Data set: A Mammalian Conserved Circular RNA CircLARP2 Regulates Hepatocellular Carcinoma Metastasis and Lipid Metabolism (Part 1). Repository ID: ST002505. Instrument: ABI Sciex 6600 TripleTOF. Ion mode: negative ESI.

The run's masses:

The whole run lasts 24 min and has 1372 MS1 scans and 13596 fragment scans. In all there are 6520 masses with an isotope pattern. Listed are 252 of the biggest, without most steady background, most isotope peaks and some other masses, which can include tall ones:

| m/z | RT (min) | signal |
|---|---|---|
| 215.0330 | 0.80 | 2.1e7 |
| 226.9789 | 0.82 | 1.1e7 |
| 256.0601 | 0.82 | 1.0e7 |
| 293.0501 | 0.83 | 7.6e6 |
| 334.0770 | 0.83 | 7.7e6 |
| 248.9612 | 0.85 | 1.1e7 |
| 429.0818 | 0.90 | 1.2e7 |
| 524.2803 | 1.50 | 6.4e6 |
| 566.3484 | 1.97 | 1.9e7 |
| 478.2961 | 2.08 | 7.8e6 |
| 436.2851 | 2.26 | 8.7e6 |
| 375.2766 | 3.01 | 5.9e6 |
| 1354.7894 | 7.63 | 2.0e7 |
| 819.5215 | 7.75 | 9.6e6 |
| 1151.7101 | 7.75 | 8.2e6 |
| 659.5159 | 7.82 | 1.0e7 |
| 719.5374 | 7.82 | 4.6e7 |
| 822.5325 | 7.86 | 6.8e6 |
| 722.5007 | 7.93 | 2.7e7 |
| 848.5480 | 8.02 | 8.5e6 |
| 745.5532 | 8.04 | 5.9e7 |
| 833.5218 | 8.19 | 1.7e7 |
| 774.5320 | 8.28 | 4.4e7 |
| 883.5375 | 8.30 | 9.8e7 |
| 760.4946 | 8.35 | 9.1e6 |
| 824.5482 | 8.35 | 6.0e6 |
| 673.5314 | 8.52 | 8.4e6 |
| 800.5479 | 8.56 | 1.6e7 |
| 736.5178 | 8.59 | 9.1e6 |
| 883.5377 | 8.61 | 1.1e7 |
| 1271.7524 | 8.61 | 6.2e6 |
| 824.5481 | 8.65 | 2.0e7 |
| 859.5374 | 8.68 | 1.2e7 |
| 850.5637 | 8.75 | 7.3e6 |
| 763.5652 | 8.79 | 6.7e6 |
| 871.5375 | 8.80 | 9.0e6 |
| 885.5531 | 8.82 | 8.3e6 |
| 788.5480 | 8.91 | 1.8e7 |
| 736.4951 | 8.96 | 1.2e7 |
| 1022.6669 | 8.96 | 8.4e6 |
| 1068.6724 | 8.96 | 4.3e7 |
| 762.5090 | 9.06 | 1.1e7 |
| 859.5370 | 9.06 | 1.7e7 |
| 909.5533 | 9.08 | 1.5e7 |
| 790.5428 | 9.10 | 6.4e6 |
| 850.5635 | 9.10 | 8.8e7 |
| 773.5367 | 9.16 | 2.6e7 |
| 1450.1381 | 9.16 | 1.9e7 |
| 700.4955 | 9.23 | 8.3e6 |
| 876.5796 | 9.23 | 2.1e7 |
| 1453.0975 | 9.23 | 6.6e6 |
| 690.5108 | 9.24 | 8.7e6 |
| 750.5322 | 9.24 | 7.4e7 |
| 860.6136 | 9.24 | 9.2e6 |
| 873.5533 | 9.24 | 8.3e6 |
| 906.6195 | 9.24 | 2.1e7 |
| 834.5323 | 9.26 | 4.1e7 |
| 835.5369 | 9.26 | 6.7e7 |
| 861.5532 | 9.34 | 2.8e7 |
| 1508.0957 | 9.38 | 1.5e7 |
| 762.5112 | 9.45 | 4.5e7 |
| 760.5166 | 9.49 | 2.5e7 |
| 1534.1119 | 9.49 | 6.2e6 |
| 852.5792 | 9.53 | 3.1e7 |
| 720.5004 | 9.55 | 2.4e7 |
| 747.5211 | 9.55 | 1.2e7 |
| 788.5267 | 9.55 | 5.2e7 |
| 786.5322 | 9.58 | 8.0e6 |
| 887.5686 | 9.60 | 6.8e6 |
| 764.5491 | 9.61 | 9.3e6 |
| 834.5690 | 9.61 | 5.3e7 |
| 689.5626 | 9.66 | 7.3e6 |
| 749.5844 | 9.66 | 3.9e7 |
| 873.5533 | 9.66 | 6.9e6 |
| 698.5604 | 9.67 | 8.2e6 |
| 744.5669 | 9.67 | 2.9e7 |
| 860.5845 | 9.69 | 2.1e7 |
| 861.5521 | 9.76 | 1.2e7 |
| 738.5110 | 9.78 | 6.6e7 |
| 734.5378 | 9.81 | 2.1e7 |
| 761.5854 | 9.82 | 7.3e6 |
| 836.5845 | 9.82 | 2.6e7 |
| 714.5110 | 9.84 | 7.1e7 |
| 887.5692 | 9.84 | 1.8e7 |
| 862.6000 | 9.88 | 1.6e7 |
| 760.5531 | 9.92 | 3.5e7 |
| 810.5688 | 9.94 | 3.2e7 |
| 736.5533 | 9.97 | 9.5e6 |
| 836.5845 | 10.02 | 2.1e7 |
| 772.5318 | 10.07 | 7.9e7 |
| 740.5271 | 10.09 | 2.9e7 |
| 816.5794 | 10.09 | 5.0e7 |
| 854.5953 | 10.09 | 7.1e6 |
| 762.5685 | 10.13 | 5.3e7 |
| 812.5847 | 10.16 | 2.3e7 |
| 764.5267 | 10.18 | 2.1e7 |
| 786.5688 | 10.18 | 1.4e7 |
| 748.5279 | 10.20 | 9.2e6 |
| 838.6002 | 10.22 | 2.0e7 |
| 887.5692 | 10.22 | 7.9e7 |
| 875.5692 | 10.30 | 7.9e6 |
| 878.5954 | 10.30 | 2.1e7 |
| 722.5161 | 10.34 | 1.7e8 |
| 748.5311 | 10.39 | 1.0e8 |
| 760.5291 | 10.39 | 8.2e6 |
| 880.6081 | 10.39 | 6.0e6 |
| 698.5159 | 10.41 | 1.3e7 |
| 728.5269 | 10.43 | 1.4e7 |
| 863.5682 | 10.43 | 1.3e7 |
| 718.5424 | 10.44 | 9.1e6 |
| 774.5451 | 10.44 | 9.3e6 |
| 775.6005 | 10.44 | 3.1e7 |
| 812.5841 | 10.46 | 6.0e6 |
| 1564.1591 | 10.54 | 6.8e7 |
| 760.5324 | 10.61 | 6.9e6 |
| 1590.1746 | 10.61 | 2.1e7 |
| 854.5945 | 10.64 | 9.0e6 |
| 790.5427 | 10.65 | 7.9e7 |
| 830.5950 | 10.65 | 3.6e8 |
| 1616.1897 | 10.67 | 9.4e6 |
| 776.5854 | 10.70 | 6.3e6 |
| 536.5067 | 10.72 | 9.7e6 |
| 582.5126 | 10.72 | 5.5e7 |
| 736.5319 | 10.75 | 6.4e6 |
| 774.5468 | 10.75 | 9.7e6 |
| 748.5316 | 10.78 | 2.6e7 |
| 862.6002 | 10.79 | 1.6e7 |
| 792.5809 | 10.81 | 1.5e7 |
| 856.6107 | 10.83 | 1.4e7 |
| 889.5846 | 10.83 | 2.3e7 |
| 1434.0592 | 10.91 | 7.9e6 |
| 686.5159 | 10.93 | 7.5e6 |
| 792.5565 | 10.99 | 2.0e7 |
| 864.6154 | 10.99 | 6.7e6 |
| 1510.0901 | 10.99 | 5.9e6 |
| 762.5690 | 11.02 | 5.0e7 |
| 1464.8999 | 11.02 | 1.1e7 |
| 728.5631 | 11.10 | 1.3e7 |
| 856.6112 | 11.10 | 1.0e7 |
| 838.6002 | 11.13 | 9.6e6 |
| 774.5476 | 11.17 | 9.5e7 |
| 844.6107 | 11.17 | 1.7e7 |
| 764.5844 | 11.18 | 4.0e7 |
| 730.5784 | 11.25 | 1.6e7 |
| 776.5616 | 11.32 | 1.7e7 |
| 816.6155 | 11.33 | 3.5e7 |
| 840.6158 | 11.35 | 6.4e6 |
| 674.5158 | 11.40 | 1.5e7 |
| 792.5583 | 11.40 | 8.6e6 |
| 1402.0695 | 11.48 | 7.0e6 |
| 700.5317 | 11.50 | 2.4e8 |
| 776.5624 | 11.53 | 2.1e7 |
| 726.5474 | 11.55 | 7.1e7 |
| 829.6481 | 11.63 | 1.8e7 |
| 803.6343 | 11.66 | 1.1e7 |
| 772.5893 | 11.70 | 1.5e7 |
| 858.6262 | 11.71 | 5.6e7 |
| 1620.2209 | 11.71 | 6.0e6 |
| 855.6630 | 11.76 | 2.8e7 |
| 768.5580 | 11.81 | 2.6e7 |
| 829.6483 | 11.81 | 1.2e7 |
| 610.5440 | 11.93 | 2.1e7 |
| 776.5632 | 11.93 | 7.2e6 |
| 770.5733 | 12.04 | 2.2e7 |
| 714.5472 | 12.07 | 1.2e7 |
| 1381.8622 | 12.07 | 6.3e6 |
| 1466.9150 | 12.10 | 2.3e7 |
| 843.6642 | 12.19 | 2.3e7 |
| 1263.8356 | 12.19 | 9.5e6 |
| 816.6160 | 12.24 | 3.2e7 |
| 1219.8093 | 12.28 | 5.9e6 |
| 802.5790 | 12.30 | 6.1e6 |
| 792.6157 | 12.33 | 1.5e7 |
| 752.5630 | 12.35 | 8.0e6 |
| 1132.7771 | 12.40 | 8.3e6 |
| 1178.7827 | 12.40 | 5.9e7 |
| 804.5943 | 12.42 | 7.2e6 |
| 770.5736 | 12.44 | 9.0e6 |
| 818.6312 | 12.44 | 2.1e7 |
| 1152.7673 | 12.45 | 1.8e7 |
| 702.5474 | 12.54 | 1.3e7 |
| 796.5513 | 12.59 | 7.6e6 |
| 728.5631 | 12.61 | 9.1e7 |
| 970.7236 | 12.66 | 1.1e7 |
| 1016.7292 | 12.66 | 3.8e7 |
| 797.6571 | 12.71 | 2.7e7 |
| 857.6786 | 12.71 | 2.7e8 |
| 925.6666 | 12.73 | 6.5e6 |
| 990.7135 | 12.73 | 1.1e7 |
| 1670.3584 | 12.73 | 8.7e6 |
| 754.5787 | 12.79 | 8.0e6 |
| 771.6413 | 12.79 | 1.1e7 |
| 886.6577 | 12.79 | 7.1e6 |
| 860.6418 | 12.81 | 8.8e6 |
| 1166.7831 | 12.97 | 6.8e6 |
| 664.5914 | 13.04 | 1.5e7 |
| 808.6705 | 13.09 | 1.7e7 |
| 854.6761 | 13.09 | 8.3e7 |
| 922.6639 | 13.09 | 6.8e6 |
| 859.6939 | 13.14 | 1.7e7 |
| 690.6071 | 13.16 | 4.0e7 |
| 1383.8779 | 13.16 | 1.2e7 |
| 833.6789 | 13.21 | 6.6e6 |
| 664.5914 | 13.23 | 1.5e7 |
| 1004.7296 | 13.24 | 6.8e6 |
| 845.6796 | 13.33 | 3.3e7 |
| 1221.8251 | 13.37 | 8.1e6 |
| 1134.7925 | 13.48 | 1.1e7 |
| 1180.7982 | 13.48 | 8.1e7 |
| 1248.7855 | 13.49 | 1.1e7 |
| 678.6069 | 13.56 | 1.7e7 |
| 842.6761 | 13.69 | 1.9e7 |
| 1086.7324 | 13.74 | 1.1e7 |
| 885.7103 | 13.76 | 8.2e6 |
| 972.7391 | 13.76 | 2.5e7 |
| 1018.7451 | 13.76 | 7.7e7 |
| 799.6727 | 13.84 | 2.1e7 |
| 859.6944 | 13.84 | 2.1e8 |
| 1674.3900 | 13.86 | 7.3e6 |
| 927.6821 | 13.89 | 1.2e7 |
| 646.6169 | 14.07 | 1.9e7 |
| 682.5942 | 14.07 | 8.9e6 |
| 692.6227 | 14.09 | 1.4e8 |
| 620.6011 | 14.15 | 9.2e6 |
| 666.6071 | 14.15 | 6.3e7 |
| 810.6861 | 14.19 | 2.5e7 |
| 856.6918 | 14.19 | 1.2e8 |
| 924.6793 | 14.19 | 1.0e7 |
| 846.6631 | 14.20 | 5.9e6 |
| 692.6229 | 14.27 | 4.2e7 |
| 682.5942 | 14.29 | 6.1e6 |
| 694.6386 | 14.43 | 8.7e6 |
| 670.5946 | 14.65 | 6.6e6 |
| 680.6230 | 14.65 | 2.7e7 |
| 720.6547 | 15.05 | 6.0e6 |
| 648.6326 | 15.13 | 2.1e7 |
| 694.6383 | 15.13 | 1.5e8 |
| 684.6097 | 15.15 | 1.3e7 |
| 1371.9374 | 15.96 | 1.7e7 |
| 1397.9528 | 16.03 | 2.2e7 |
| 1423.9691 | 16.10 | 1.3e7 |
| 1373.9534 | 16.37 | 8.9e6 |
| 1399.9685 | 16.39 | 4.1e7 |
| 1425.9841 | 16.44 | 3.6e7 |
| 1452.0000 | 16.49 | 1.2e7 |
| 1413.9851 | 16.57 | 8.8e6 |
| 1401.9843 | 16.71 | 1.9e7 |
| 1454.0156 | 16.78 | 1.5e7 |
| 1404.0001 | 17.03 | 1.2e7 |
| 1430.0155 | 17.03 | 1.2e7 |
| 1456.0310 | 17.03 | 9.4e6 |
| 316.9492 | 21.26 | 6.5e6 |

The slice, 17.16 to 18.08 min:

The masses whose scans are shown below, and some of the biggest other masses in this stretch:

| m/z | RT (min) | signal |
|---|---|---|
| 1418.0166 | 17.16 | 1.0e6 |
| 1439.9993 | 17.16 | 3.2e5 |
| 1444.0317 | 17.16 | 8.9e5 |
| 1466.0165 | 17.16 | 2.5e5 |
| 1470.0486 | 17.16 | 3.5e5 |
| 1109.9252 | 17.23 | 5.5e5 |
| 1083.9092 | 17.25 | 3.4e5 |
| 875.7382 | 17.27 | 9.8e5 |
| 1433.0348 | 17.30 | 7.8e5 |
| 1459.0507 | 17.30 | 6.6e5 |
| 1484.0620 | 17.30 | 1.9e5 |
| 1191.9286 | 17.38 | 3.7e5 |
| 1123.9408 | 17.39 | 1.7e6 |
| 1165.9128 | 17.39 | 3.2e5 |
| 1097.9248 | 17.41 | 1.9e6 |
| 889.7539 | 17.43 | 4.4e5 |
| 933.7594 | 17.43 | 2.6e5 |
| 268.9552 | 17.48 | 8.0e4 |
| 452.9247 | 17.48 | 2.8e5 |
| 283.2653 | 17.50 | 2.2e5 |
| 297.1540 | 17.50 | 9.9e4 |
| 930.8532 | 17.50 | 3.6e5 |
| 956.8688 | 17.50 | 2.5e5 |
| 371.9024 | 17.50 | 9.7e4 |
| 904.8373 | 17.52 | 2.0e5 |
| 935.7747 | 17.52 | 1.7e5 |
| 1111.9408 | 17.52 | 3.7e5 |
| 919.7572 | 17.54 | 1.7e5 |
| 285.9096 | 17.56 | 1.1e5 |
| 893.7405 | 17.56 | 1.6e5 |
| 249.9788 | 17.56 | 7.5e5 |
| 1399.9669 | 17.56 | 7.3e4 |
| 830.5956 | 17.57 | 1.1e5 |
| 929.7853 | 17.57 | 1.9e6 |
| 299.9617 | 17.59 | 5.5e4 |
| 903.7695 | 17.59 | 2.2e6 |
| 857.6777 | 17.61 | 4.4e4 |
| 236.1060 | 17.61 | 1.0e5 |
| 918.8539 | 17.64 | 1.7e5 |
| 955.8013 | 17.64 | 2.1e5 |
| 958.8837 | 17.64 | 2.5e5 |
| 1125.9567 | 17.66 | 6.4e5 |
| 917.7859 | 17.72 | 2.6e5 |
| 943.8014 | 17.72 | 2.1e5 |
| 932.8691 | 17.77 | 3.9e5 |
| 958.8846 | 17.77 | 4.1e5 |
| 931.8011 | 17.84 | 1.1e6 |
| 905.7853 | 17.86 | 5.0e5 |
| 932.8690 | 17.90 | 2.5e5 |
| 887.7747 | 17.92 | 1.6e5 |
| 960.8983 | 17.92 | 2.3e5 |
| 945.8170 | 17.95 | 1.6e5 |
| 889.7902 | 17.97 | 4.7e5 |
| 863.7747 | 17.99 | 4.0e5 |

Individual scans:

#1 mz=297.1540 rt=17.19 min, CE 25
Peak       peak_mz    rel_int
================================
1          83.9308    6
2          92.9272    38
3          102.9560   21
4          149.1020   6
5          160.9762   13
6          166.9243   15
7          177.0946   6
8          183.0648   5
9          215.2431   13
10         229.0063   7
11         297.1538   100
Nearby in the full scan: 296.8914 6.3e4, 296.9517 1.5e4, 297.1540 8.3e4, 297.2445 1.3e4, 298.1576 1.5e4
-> Likely inorganic or metal-containing ion. Estimated probability 0.80. The spectrum may be mixed.

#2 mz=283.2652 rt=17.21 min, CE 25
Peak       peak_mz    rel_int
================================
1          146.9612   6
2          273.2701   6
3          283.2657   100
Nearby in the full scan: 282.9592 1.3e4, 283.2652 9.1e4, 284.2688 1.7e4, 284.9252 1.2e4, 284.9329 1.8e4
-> The ion is C18H35O2-. A better scan would help confirm this.

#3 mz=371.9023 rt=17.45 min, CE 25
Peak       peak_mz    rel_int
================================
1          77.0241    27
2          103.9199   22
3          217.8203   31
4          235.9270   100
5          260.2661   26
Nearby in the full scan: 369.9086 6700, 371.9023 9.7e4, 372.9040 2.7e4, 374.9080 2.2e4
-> Likely inorganic or metal-containing ion. Estimated probability 0.65.

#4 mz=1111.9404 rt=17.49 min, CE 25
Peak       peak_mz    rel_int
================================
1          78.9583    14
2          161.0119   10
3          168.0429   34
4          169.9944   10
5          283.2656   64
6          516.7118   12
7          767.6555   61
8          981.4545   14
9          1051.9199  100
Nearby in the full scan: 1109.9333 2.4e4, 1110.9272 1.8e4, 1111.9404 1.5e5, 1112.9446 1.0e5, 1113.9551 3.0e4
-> Ion formula probably C65H128N2O9P-. Estimated probability 0.58.
Possible structures for C64H127N2O7P [M+HCOO]- (probability):
- CCCCCCCCCCCCC=CC(OC(=O)CCCCCCCCCCCCCCCCC)C(COP(=O)([O-])OCC[N+](C)(C)C)NC(=O)CCCCCCCCCCCCCCCCCCCCCCC (0.25)
- something else (0.75)
Assigned peaks:
- 161.0119: C4H6N2O3P-
- 168.0429: C4H11NO4P-
- 283.2656: C18H35O2-
- 1051.9199: C63H124N2O7P- (loss of C2H4O2)

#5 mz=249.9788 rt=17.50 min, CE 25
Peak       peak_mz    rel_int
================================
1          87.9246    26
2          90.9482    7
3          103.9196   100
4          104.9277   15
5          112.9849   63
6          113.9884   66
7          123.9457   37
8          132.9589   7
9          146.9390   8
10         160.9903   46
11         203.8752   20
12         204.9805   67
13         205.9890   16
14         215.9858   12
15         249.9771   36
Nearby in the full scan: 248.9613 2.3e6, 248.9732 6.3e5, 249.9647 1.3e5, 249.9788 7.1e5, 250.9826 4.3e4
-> Likely inorganic or metal-containing ion. Estimated probability 0.80.

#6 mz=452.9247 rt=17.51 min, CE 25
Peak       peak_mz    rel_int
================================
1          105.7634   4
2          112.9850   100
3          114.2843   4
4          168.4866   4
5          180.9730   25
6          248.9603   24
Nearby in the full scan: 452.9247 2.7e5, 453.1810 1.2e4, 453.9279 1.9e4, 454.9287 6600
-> Likely inorganic or metal-containing ion. Estimated probability 0.80.

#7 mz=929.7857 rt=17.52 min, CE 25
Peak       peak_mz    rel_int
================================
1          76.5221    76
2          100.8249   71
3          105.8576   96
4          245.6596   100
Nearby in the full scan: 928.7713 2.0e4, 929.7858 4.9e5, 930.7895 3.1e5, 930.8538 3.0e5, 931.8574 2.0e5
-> Ion formula probably C58H105O8-. A better scan would help confirm this. Much of the strong signal is not assigned to this ion.

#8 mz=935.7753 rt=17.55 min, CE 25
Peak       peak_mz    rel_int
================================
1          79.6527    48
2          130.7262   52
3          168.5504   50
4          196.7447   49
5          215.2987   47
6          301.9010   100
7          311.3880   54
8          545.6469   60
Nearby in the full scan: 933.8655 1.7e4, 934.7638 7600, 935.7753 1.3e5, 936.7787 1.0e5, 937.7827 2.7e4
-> Ion formula probably C60H103O7-. Much of the strong signal is not assigned to this ion.

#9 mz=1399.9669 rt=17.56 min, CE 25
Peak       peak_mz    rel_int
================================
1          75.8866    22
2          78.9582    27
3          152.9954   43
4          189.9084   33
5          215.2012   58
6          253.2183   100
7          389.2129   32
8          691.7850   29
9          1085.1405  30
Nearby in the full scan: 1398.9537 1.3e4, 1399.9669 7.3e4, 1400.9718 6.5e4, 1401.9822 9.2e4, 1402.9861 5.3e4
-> Ion formula probably C77H141O17P2-. A better scan would help confirm this.

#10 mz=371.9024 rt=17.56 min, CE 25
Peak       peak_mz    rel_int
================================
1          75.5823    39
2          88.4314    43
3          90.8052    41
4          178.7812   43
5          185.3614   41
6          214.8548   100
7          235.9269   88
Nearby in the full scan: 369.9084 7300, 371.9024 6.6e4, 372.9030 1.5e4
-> Likely inorganic or metal-containing ion. A better scan would help confirm this. Estimated probability 0.78.

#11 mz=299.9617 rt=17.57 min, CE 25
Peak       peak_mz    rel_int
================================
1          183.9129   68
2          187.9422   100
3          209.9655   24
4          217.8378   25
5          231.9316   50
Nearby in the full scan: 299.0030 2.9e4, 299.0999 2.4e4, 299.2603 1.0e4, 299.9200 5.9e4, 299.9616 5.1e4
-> Likely inorganic or metal-containing ion. Estimated probability 0.80. The spectrum may be mixed.

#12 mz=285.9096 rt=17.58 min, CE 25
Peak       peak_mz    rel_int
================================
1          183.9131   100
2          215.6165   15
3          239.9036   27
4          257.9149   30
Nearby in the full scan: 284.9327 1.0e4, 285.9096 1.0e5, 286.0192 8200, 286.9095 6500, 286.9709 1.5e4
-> Likely inorganic or metal-containing ion. A better scan would help confirm this. Estimated probability 0.78.

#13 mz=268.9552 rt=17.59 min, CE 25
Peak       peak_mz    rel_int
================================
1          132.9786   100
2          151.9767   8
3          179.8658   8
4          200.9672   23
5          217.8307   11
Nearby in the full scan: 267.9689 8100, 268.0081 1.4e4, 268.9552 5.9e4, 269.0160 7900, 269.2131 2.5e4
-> Likely inorganic or metal-containing ion. Estimated probability 0.65.

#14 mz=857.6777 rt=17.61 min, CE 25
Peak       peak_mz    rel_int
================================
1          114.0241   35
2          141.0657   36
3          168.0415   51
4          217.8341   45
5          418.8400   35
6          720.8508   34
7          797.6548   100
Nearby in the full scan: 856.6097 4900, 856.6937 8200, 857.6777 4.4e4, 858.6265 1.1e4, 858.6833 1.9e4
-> Likely the lipid SM 42:2;O2 (C47H93N2O6P, [M+HCOO]-).

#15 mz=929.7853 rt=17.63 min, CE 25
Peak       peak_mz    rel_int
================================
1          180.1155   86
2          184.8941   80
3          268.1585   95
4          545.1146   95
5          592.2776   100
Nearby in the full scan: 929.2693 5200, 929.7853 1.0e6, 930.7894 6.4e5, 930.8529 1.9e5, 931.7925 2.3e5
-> The ion is C58H105O8-. Much of the strong signal is not assigned to this ion.

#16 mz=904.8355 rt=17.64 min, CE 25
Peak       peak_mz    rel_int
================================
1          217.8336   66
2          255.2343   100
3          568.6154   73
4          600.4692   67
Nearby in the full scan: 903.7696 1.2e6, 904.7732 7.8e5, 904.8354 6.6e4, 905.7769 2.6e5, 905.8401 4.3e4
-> Ion formula probably C57H110NO6-. A better scan would help confirm this. The spectrum may be mixed.

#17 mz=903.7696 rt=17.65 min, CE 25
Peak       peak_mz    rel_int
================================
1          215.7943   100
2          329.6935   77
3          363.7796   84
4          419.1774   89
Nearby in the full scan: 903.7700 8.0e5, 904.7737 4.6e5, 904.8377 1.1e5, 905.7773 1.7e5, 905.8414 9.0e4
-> Ion formula probably C56H103O8-. Much of the strong signal is not assigned to this ion.

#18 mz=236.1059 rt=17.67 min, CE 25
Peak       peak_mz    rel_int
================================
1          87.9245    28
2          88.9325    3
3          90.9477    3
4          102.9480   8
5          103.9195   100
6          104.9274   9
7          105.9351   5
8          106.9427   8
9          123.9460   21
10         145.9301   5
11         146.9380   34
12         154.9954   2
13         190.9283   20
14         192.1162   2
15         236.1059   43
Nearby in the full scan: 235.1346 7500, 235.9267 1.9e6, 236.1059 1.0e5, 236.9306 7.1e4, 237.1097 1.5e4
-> Likely inorganic or metal-containing ion. Estimated probability 0.80. The spectrum may be mixed.

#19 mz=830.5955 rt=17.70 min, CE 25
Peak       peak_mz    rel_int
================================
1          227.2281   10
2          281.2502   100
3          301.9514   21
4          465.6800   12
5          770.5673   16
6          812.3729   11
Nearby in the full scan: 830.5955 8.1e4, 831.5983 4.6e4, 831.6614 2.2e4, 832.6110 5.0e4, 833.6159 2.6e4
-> Likely the lipid PC 36:2 (C44H84NO8P, [M+HCOO]-). A better scan would help confirm this. Estimated probability 0.76.
Assigned peaks:
- 281.2502: C18H33O2-

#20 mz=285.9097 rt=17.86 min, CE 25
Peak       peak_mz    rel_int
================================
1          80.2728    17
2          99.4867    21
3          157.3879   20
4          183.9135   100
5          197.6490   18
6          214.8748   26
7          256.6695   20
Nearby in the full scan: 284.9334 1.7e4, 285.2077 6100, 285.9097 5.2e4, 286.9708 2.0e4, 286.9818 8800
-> Likely inorganic or metal-containing ion. A better scan would help confirm this. Estimated probability 0.78.

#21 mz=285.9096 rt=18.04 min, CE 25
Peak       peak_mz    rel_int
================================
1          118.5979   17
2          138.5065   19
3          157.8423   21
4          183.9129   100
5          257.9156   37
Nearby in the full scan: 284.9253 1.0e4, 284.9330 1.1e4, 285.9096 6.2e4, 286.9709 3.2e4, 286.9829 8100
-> Likely inorganic or metal-containing ion. A better scan would help confirm this. Estimated probability 0.78.

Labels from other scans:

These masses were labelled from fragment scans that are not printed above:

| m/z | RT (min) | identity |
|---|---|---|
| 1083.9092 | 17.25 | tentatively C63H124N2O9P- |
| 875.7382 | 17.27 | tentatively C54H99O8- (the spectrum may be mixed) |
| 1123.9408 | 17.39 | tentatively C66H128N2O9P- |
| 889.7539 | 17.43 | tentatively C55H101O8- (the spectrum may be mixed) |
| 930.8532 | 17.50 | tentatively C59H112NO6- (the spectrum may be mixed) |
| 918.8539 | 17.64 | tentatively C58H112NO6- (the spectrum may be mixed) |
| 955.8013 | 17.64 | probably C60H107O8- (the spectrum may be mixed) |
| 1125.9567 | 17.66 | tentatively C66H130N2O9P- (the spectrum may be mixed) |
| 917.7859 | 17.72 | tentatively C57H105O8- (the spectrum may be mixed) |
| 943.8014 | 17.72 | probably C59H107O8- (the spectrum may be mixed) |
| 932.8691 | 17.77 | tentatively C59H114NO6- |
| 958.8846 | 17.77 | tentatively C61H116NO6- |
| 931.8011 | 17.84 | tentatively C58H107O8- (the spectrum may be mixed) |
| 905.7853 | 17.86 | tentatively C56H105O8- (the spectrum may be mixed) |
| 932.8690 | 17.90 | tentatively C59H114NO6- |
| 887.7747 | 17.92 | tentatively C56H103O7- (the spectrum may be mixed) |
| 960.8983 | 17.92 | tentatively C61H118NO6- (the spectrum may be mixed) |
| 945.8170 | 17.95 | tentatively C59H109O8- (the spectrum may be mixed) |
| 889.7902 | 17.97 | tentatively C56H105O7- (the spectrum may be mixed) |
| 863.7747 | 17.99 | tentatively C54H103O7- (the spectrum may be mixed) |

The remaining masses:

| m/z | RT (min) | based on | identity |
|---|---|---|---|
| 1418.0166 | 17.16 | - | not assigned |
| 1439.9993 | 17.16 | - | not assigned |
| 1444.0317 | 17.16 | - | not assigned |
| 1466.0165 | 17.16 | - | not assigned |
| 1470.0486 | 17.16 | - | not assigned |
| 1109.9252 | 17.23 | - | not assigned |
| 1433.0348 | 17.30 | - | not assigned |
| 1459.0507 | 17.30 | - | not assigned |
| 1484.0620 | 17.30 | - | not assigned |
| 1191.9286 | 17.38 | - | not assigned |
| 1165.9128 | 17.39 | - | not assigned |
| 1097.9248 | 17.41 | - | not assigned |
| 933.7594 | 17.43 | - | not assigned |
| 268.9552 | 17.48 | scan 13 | probably an inorganic or metal-containing ion |
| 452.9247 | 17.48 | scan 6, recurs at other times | probably an inorganic or metal-containing ion (perhaps background, or a peak's tail) |
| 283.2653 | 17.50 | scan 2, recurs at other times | probably C18H35O2- (perhaps background, or a peak's tail) |
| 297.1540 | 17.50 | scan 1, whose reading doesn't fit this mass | not assigned |
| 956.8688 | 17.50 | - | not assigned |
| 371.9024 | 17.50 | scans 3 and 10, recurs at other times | probably an inorganic or metal-containing ion (perhaps background, or a peak's tail) |
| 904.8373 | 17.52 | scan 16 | tentatively C57H110NO6- (the spectrum may be mixed) |
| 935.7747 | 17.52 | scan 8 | tentatively C60H103O7- (the spectrum may be mixed) |
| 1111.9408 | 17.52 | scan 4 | tentatively C65H128N2O9P- |
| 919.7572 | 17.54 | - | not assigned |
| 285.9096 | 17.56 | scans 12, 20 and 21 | probably an inorganic or metal-containing ion |
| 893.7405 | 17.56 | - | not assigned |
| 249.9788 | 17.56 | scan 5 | probably an inorganic or metal-containing ion |
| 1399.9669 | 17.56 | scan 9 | tentatively C77H141O17P2- |
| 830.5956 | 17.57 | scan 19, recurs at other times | likely PC 36:2, C44H84NO8P [M+HCOO]- (perhaps background, or a peak's tail) |
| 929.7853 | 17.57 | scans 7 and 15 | tentatively C58H105O8- (the spectrum may be mixed) |
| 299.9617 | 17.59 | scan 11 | probably an inorganic or metal-containing ion |
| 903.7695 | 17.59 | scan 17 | tentatively C56H103O8- (the spectrum may be mixed) |
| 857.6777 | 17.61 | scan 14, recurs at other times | likely SM 42:2;O2, C47H93N2O6P [M+HCOO]- (perhaps background, or a peak's tail) |
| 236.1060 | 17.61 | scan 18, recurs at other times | probably an inorganic or metal-containing ion (perhaps background, or a peak's tail) |
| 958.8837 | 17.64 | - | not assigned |